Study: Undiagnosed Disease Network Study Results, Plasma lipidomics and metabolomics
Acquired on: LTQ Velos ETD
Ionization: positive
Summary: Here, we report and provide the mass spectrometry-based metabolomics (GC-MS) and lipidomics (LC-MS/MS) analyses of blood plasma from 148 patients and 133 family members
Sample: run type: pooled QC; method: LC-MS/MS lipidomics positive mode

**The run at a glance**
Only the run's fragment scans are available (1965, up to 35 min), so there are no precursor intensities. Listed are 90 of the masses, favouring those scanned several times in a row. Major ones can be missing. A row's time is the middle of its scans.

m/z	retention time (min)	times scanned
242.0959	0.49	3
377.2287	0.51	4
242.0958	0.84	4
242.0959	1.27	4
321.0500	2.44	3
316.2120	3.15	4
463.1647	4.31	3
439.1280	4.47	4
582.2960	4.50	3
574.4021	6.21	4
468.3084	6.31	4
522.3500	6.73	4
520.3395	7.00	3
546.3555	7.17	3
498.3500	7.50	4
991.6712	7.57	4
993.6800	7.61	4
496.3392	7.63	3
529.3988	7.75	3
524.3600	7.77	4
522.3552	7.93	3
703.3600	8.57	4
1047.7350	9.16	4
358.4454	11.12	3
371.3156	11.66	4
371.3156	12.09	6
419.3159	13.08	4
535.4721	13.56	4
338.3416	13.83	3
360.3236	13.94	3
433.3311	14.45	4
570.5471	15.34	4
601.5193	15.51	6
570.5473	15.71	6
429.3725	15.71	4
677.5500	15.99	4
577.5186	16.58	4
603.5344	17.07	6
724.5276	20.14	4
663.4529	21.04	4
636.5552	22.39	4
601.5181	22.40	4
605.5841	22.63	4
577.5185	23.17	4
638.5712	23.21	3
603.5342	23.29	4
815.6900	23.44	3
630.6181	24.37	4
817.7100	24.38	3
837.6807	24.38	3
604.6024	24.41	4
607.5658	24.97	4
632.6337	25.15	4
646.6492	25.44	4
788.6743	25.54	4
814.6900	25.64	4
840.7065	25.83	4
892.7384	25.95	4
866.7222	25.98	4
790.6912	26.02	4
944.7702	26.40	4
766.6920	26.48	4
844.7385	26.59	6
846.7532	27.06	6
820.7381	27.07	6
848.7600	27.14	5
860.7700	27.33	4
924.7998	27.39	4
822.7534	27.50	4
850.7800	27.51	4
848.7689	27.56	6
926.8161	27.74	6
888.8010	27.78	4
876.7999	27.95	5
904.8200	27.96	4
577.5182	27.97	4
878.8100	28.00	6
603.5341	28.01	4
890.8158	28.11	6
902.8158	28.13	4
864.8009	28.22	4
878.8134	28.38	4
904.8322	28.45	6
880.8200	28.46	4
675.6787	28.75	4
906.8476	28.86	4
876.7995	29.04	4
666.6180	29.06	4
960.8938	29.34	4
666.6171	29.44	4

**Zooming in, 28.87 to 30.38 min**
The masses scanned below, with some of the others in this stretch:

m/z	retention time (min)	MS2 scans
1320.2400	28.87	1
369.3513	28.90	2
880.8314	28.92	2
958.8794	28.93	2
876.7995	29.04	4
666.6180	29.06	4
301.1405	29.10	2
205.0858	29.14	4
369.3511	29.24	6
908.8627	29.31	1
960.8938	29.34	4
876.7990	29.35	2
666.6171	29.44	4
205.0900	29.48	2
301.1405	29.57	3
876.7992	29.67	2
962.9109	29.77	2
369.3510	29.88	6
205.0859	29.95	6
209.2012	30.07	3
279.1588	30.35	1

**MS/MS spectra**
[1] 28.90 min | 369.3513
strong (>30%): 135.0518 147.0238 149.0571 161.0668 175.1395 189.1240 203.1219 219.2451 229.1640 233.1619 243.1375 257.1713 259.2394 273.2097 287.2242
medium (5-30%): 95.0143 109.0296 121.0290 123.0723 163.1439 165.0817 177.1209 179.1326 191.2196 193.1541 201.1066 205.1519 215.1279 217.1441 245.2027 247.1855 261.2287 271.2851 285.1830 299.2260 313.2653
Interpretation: Composition C27H45+; not identified further. This scan alone may not settle the call. Much of the strong signal is not assigned to this ion.

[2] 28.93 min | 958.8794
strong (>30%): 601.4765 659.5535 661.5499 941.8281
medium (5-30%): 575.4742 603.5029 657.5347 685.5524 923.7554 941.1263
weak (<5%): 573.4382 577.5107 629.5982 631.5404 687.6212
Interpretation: Best ion formula, uncertain: C61H116NO6+. Much of the strong signal is not assigned to this ion.

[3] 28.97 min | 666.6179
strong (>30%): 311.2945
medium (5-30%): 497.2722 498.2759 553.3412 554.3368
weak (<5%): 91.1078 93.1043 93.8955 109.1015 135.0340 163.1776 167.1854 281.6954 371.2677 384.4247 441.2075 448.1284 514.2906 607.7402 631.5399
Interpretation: Probably CE 18:2, C45H76O2, as [M+NH4]+. This scan alone may not settle the call.
Annotated peaks: 311.2945: C20H39O2+

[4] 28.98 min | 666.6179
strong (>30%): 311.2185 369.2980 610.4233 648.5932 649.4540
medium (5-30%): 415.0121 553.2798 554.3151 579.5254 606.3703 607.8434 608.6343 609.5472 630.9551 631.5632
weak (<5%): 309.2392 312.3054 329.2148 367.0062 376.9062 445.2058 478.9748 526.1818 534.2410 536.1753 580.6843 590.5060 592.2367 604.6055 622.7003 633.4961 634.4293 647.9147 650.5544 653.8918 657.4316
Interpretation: Best ion formula, uncertain: C45H80NO2+. This scan alone may not settle the call. Much of the strong signal is not assigned to this ion.

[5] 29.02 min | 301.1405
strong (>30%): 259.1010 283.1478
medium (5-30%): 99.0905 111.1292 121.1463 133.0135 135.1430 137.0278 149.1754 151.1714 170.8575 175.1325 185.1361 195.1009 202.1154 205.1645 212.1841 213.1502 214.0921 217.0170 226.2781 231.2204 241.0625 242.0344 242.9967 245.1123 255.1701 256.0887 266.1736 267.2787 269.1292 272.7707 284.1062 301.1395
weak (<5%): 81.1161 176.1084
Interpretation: Best ion formula, uncertain: C16H22NaO4+. This scan alone may not settle the call. Much of the strong signal is not assigned to this ion.

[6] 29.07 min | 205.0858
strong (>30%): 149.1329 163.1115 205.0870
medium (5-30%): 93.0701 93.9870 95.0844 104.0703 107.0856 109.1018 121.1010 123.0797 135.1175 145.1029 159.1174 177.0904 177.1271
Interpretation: Composition C12H13O3+; not identified further. This scan alone may not settle the call.

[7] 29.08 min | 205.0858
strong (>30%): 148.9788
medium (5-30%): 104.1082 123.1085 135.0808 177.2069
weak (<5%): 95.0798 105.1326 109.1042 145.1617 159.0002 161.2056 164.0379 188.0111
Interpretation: Best ion formula, uncertain: C12H13O3+. This scan alone may not settle the call. Much of the strong signal is not assigned to this ion.

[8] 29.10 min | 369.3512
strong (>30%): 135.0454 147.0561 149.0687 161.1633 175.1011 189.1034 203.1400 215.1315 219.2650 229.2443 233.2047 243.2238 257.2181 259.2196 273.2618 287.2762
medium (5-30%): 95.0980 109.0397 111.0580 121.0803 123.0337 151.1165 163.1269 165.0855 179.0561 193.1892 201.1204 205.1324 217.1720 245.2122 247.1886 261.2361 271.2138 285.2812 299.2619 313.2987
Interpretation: Composition C27H45+; not identified further. This scan alone may not settle the call. Much of the strong signal is not assigned to this ion.

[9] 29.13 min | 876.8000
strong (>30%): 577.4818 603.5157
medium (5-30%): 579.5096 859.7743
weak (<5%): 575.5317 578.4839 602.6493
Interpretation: Likely formula C55H102O6 ([M+NH4]+, ion C55H106NO6+). Likely class: Glycerolipids. This scan alone may not settle the call.
Annotated peaks: 577.4818: C36H65O5+ | 859.7743: C55H103O6+

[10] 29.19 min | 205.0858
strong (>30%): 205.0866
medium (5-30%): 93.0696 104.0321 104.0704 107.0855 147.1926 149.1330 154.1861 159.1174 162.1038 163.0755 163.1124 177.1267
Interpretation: Composition C12H13O3+; not identified further. This scan alone may not settle the call.

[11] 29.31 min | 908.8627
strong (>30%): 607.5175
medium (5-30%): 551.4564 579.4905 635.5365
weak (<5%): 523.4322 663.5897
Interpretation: Composition C57H114NO6+; not identified further. This scan alone may not settle the call. Much of the strong signal is not assigned to this ion.

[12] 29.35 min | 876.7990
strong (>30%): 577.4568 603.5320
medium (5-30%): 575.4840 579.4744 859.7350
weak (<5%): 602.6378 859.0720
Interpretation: Best ion formula, uncertain: C55H106NO6+. This scan alone may not settle the call. Much of the strong signal is not assigned to this ion.

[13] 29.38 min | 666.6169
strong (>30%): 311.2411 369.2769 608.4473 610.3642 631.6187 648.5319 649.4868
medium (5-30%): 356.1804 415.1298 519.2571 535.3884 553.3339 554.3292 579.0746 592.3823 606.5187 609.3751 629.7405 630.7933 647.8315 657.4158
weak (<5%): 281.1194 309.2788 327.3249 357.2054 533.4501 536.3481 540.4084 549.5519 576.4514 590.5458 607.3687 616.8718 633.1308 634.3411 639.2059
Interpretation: Best ion formula, uncertain: C45H80NO2+. This scan alone may not settle the call. Much of the strong signal is not assigned to this ion.

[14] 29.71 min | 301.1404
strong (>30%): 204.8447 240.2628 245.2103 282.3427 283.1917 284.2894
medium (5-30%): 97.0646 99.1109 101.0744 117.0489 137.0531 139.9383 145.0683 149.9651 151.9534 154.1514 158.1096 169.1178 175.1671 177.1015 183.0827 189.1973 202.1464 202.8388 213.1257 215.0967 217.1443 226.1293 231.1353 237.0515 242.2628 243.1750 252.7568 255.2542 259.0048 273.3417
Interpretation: Best ion formula, uncertain: C16H22NaO4+. This scan alone may not settle the call. Much of the strong signal is not assigned to this ion.

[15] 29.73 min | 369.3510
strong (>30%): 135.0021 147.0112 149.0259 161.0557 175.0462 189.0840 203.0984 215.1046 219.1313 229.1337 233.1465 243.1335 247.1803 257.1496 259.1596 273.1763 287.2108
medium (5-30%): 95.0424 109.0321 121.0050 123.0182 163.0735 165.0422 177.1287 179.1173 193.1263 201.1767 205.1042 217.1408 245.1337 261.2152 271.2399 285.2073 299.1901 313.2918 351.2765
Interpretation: Composition C27H45+; not identified further. This scan alone may not settle the call. Much of the strong signal is not assigned to this ion.

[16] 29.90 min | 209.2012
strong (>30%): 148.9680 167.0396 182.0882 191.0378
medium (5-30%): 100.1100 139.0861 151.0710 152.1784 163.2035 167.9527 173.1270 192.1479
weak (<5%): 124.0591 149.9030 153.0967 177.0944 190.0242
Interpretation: Composition C13H25N2+; not identified further. This scan alone may not settle the call. Much of the strong signal is not assigned to this ion.

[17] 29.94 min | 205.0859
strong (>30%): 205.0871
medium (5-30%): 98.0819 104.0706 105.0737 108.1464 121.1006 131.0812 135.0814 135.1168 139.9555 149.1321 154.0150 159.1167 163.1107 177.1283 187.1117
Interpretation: Composition C12H13O3+; not identified further. This scan alone may not settle the call.

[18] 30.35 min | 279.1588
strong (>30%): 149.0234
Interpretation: Likely formula C16H22O4 ([M+H]+, ion C16H23O4+). Likely class: Benzene and substituted derivatives.
Annotated peaks: 149.0234: C8H5O3+
Candidates for C16H22O4 [M+H]+, with the chance of each: 0.27 Dibutyl phthalate, CCCCOC(=O)c1ccccc1C(=O)OCCCC | 0.07 Diisobutyl phthalate, CC(C)COC(=O)c1ccccc1C(=O)OCC(C)C | 0.07 Octyl hydrogen phthalate, CCCCCCCCOC(=O)c1ccccc1C(=O)O | 0.05 MEHP, CCCCC(CC)COC(=O)c1ccccc1C(=O)O | 0.54 none of these

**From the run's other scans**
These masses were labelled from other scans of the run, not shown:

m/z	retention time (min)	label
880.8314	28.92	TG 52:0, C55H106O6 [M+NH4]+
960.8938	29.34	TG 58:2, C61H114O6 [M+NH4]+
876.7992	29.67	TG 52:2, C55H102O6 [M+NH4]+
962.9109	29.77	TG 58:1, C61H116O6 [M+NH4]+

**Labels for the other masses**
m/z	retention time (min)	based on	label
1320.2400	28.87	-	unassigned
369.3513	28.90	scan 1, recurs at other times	probably C27H45+ (the spectrum may be mixed) (perhaps background, or a peak's tail)
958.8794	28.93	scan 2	tentatively C61H116NO6+ (the spectrum may be mixed)
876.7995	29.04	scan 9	probably C55H102O6 [M+NH4]+
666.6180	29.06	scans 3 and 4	likely CE 18:2, C45H76O2 [M+NH4]+
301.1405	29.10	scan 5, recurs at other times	tentatively C16H22NaO4+ (the spectrum may be mixed) (perhaps background, or a peak's tail)
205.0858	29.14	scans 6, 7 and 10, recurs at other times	probably C12H13O3+ (perhaps background, or a peak's tail)
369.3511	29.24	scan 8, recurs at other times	probably C27H45+ (the spectrum may be mixed) (perhaps background, or a peak's tail)
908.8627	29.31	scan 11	probably C57H114NO6+ (the spectrum may be mixed)
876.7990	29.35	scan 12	tentatively C55H106NO6+ (the spectrum may be mixed)
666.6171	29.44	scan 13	tentatively C45H80NO2+ (the spectrum may be mixed)
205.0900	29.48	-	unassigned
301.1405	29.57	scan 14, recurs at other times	tentatively C16H22NaO4+ (the spectrum may be mixed) (perhaps background, or a peak's tail)
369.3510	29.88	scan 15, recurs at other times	probably C27H45+ (the spectrum may be mixed) (perhaps background, or a peak's tail)
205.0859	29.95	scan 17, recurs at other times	probably C12H13O3+ (perhaps background, or a peak's tail)
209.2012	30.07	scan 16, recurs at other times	probably C13H25N2+ (the spectrum may be mixed) (perhaps background, or a peak's tail)
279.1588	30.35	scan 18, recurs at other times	probably C16H22O4 [M+H]+ (perhaps background, or a peak's tail)